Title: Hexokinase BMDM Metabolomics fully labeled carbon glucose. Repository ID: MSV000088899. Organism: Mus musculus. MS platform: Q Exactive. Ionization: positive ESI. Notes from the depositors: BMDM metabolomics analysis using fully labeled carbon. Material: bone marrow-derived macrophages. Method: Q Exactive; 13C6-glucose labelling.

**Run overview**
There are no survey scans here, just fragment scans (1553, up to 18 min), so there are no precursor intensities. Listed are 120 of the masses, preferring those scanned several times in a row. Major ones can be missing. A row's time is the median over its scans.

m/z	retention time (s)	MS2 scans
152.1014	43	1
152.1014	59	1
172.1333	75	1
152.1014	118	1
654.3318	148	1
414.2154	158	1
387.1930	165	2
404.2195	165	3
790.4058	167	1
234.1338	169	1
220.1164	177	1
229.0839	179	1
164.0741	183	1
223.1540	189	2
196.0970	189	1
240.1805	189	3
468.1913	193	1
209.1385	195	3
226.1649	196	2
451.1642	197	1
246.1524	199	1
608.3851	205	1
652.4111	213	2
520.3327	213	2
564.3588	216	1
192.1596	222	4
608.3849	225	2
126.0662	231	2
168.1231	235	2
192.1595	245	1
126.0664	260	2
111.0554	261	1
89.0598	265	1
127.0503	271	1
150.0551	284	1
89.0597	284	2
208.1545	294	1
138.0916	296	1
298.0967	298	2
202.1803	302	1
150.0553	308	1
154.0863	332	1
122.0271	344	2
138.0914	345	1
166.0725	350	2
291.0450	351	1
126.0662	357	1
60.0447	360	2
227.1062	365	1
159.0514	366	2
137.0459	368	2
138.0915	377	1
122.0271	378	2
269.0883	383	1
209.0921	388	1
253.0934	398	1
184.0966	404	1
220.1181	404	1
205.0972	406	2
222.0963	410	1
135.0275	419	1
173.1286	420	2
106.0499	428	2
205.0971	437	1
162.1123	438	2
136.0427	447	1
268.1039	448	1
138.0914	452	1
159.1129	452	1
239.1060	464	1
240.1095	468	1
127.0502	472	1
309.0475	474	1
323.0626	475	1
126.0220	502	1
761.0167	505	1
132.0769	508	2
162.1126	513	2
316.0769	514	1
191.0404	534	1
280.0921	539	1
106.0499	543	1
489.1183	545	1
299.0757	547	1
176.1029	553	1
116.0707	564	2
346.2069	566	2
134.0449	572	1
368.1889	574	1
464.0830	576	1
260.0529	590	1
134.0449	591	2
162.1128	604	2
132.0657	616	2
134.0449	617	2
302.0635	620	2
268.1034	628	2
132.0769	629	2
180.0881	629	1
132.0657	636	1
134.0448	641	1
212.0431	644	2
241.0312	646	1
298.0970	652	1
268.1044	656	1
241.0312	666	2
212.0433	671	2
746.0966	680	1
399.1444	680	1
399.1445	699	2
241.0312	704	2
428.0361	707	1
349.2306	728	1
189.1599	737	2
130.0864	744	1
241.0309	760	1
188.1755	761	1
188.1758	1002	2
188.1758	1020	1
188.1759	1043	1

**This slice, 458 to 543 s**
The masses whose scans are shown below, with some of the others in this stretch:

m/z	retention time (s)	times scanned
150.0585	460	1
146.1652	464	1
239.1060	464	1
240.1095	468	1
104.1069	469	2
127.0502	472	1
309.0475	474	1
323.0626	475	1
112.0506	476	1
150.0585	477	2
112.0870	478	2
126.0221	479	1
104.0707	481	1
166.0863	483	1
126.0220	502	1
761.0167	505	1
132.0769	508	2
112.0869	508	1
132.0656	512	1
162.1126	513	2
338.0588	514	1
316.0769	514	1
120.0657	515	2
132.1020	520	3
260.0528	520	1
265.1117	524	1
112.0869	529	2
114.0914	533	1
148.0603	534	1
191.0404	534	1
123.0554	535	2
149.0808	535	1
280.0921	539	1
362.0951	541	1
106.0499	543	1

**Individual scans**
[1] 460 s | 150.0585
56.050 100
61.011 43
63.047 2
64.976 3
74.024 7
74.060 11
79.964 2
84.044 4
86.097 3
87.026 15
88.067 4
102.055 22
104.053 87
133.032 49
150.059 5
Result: [M+H]+, C5H11NO2S, CSCCC(N)C(=O)O, Methionine [level 2].
Peaks:
150.059 precursor
133.032 C5H9O2S+ loss of NH3
104.053 C4H10NS+ loss of CH2O2
102.055 C4H8NO2+ loss of CH4S
87.026 C4H7S+ loss of CH5NO2
84.044 C4H6NO+
74.060 C3H8NO+ loss of C2H4OS
74.024 C2H4NO2+ loss of C3H8S
61.011 C2H5S+ loss of C3H7NO2
56.050 C3H6N+ loss of C2H6O2S

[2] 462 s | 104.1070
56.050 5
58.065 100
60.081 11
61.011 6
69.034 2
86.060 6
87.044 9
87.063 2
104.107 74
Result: The ion is C5H14NO+.
Peaks:
104.107 precursor
60.081 C3H10N+ loss of C2H4O
58.065 C3H8N+ loss of C2H6O
56.050 C3H6N+

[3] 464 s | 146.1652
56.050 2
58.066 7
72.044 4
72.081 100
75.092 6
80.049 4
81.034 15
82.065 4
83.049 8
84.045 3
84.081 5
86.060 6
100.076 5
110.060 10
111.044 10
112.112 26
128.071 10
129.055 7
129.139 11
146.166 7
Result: spermidine, NCCCCNCCCN or a close isomer (C7H19N3, [M+H]+). Class: Organonitrogen compounds.
Peaks:
146.166 precursor
129.139 C7H17N2+ loss of NH3
75.092 C3H11N2+ loss of C4H9N
72.081 C4H10N+ loss of C3H10N2
58.066 C3H8N+ loss of C4H12N2
Ranked candidates for C7H19N3 [M+H]+:
spermidine, NCCCCNCCCN: 0.45
other: 0.55

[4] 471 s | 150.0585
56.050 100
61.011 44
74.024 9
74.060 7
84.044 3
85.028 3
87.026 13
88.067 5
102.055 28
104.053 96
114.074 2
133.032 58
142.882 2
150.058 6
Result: [M+H]+, C5H11NO2S, CSCCC(N)C(=O)O, Methionine [level 2].
Peaks:
150.058 precursor
133.032 C5H9O2S+ loss of NH3
104.053 C4H10NS+ loss of CH2O2
102.055 C4H8NO2+ loss of CH4S
87.026 C4H7S+ loss of CH5NO2
85.028 C4H5O2+
84.044 C4H6NO+
74.060 C3H8NO+ loss of C2H4OS
74.024 C2H4NO2+ loss of C3H8S
61.011 C2H5S+ loss of C3H7NO2
56.050 C3H6N+ loss of C2H6O2S

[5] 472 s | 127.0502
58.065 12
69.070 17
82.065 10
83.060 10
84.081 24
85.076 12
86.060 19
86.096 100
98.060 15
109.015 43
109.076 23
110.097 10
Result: Best ion formula, uncertain: C5H7N2O2+. This spectrum alone may not be enough to confirm it.

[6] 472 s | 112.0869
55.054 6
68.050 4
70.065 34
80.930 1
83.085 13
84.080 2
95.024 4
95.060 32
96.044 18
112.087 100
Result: C5H10N3+; most likely C5H9N3 as [M+H]+. No structure assigned.
Peaks:
112.087 precursor
95.060 C5H7N2+ loss of NH3
70.065 C4H8N+ loss of CH2N2
68.050 C4H6N+ loss of CH4N2
55.054 C4H7+ loss of CH3N3
Ranked candidates for C5H9N3 [M+H]+:
2,5-dihydropyrrole-1-carboximidamide, N=C(N)N1CC=CC1: 0.23
5-imino-3,4-dihydro-2H-pyridin-6-amine, N=C1CCCN=C1N: 0.13
6-methyl-4,5-dihydropyrimidin-2-amine, CC1=NC(N)=NCC1: 0.07
other: 0.57

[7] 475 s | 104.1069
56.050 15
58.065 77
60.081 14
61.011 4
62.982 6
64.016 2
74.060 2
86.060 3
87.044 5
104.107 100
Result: The ion is C5H14NO+.
Peaks:
104.107 precursor
60.081 C3H10N+ loss of C2H4O
58.065 C3H8N+ loss of C2H6O
56.050 C3H6N+

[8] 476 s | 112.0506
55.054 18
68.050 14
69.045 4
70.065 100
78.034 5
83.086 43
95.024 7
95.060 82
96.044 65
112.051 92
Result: C4H6N3O+; most likely C4H5N3O as [M+H]+. No structure assigned.

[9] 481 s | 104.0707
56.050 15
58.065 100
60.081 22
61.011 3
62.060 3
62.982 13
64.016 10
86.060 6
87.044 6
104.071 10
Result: C4H10NO2+; most likely C4H9NO2 as [M+H]+. No structure assigned.
Peaks:
104.071 precursor
87.044 C4H7O2+ loss of NH3
86.060 C4H8NO+ loss of H2O
60.081 C3H10N+ loss of CO2
58.065 C3H8N+ loss of CH2O2
56.050 C3H6N+ loss of CH4O2

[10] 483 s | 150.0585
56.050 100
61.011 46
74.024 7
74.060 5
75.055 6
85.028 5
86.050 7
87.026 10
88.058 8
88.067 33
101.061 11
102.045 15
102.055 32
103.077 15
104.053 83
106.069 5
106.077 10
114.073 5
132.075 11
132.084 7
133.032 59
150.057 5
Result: Formula C5H11NO2S, ion [M+H]+. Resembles Methionine (CSCCC(N)C(=O)O) but not peak for peak; possibly an isomer.
Peaks:
150.057 precursor
133.032 C5H9O2S+ loss of NH3
104.053 C4H10NS+ loss of CH2O2
102.055 C4H8NO2+ loss of CH4S
87.026 C4H7S+ loss of CH5NO2
85.028 C4H5O2+
74.060 C3H8NO+ loss of C2H4OS
74.024 C2H4NO2+ loss of C3H8S
61.011 C2H5S+ loss of C3H7NO2
56.050 C3H6N+ loss of C2H6O2S

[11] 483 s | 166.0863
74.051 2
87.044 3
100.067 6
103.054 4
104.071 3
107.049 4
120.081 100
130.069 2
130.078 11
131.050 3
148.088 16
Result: The ion is C9H12NO2+.
Peaks:
120.081 C8H10N+ loss of CH2O2
103.054 C8H7+ loss of CH5NO2
Ranked candidates:
Cinnamic acid, O=C(O)C=Cc1ccccc1 as [M+NH4]+: 0.23
Phenylalanine, NC(Cc1ccccc1)C(=O)O as [M+H]+: 0.08
other: 0.69

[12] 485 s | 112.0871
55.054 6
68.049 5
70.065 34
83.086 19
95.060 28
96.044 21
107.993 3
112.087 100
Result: C5H10N3+; most likely C5H9N3 as [M+H]+. No structure assigned.
Peaks:
112.087 precursor
95.060 C5H7N2+ loss of NH3
70.065 C4H8N+ loss of CH2N2
68.049 C4H6N+ loss of CH4N2
55.054 C4H7+ loss of CH3N3
Ranked candidates for C5H9N3 [M+H]+:
2,5-dihydropyrrole-1-carboximidamide, N=C(N)N1CC=CC1: 0.23
5-imino-3,4-dihydro-2H-pyridin-6-amine, N=C1CCCN=C1N: 0.13
6-methyl-4,5-dihydropyrimidin-2-amine, CC1=NC(N)=NCC1: 0.07
other: 0.57

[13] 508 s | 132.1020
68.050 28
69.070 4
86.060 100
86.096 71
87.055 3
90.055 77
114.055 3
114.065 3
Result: C6H14NO2+; most likely C6H13NO2 as [M+H]+. No structure assigned. Class: Carboxylic acids and derivatives.
Peaks:
90.055 C3H8NO2+ loss of C3H6
86.096 C5H12N+ loss of CH2O2
86.060 C4H8NO+ loss of C2H6O
69.070 C5H9+ loss of CH5NO2
68.050 C4H6N+
Ranked candidates for C6H13NO2 [M+H]+:
2-(propan-2-ylamino)propanoic acid, CC(C)NC(C)C(=O)O: 0.06
Leucine, CC(C)CC(N)C(=O)O: 0.05
Isoleucine, CCC(C)C(N)C(=O)O: 0.04
other: 0.85

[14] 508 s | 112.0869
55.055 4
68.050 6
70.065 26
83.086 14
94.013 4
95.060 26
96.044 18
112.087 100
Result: C5H10N3+; most likely C5H9N3 as [M+H]+. No structure assigned.
Peaks:
112.087 precursor
95.060 C5H7N2+ loss of NH3
70.065 C4H8N+ loss of CH2N2
68.050 C4H6N+ loss of CH4N2
55.055 C4H7+ loss of CH3N3
Ranked candidates for C5H9N3 [M+H]+:
2,5-dihydropyrrole-1-carboximidamide, N=C(N)N1CC=CC1: 0.23
5-imino-3,4-dihydro-2H-pyridin-6-amine, N=C1CCCN=C1N: 0.13
6-methyl-4,5-dihydropyrimidin-2-amine, CC1=NC(N)=NCC1: 0.07
other: 0.57

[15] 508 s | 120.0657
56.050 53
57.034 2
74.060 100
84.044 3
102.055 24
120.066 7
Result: C4H10NO3+; most likely C4H9NO3 as [M+H]+. No structure assigned. Class: Carboxylic acids and derivatives.
Peaks:
120.066 precursor
102.055 C4H8NO2+ loss of H2O
74.060 C3H8NO+ loss of CH2O2
56.050 C3H6N+ loss of CH2O2 + H2O

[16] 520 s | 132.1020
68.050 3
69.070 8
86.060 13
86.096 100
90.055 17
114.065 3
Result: C6H14NO2+; most likely C6H13NO2 as [M+H]+. No structure assigned.
Peaks:
90.055 C3H8NO2+ loss of C3H6
86.096 C5H12N+ loss of CH2O2
86.060 C4H8NO+ loss of C2H6O
69.070 C5H9+ loss of CH5NO2
Ranked candidates for C6H13NO2 [M+H]+:
Leucine, CC(C)CC(N)C(=O)O: 0.27
Isoleucine, CCC(C)C(N)C(=O)O: 0.06
other: 0.67

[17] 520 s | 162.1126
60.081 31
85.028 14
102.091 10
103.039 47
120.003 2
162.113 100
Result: The ion is C7H16NO3+.
Peaks:
162.113 precursor
103.039 C4H7O3+ loss of C3H9N
102.091 C5H12NO+ loss of C2H4O2
85.028 C4H5O2+
60.081 C3H10N+

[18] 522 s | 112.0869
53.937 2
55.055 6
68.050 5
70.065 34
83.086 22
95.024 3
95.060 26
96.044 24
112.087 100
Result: C5H10N3+; most likely C5H9N3 as [M+H]+. No structure assigned.
Peaks:
112.087 precursor
95.060 C5H7N2+ loss of NH3
70.065 C4H8N+ loss of CH2N2
68.050 C4H6N+ loss of CH4N2
55.055 C4H7+ loss of CH3N3
Ranked candidates for C5H9N3 [M+H]+:
2,5-dihydropyrrole-1-carboximidamide, N=C(N)N1CC=CC1: 0.23
5-imino-3,4-dihydro-2H-pyridin-6-amine, N=C1CCCN=C1N: 0.13
6-methyl-4,5-dihydropyrimidin-2-amine, CC1=NC(N)=NCC1: 0.07
other: 0.57

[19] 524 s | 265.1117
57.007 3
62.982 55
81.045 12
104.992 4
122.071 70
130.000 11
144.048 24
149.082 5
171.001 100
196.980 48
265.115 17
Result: Best ion formula, uncertain: C12H17N4OS+. This scan alone may not settle the call. Much of the strong signal is not assigned to this ion.

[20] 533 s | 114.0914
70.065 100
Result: C6H12NO+; most likely C6H11NO as [M+H]+. No structure assigned.
Peaks:
70.065 C4H8N+ loss of C2H4O
Ranked candidates for C6H11NO [M+H]+:
2,4,5-trimethyl-2,5-dihydro-1,3-oxazole, CC1=NC(C)OC1C: 0.26
other: 0.74

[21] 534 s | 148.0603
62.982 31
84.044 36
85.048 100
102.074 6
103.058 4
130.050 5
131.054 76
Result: [M+H]+ of C5H9NO4, probably glutamic acid, NC(CCC(=O)O)C(=O)O. Much of the strong signal is not assigned to this ion.

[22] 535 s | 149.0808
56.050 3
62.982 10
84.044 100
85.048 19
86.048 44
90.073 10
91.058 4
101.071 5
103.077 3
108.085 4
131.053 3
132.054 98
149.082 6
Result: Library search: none. No confident formula. Losses from the precursor: NH3 to 132.054. Fragments with one fitting formula: 101.071 C4H9N2O+, 84.044 C4H6NO+. Commonly read as 84.044 (glutamate or glutamine fragment), though other structures fit.

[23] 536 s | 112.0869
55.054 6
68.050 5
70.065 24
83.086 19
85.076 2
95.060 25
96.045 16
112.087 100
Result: C5H10N3+; most likely C5H9N3 as [M+H]+. No structure assigned.
Peaks:
112.087 precursor
95.060 C5H7N2+ loss of NH3
85.076 C4H9N2+ loss of HCN
70.065 C4H8N+ loss of CH2N2
68.050 C4H6N+ loss of CH4N2
55.054 C4H7+ loss of CH3N3
Ranked candidates for C5H9N3 [M+H]+:
2,5-dihydropyrrole-1-carboximidamide, N=C(N)N1CC=CC1: 0.23
5-imino-3,4-dihydro-2H-pyridin-6-amine, N=C1CCCN=C1N: 0.13
6-methyl-4,5-dihydropyrimidin-2-amine, CC1=NC(N)=NCC1: 0.07
other: 0.57

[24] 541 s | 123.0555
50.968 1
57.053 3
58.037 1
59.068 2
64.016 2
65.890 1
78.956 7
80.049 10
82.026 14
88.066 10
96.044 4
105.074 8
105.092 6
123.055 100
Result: The ion is C6H7N2O+.

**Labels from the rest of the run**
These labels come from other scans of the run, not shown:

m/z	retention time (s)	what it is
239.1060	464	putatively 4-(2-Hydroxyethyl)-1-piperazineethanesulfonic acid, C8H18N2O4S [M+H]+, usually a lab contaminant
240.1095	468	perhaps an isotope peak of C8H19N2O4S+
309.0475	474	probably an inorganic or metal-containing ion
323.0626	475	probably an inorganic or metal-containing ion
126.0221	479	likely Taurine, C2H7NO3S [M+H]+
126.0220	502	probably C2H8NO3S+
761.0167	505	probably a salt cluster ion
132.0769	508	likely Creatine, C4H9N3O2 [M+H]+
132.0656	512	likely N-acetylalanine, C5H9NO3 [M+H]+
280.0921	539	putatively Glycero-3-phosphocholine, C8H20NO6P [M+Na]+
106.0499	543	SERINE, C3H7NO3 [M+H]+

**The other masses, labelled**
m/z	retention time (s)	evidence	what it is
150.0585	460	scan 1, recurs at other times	putatively Methionine, C5H11NO2S [M+H]+ (perhaps background, or a peak's tail)
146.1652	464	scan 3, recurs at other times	spermidine or an isomer, C7H19N3 [M+H]+ (perhaps background, or a peak's tail)
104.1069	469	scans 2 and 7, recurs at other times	C5H14NO+ (perhaps background, or a peak's tail)
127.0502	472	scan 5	tentatively C5H7N2O2+
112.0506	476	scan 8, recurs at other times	probably C4H5N3O [M+H]+ (perhaps background, or a peak's tail)
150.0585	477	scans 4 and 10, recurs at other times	putatively Methionine, C5H11NO2S [M+H]+ (perhaps background, or a peak's tail)
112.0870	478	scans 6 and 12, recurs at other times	probably C5H9N3 [M+H]+ (perhaps background, or a peak's tail)
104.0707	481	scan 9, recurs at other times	probably C4H9NO2 [M+H]+ (perhaps background, or a peak's tail)
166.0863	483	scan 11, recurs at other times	C9H12NO2+ (perhaps background, or a peak's tail)
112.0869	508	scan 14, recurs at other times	probably C5H9N3 [M+H]+ (perhaps background, or a peak's tail)
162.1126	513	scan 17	C7H16NO3+
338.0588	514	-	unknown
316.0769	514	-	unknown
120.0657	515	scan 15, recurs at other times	probably C4H9NO3 [M+H]+ (perhaps background, or a peak's tail)
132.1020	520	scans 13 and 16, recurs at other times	probably C6H13NO2 [M+H]+ (perhaps background, or a peak's tail)
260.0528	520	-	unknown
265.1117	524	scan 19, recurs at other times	tentatively C12H17N4OS+ (the spectrum may be mixed) (perhaps background, or a peak's tail)
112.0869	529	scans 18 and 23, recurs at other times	probably C5H9N3 [M+H]+ (perhaps background, or a peak's tail)
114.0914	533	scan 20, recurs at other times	probably C6H11NO [M+H]+ (perhaps background, or a peak's tail)
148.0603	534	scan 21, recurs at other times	likely glutamic acid, C5H9NO4 [M+H]+ (the spectrum may be mixed) (perhaps background, or a peak's tail)
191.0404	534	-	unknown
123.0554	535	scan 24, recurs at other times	probably C6H7N2O+ (perhaps background, or a peak's tail)
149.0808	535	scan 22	unknown
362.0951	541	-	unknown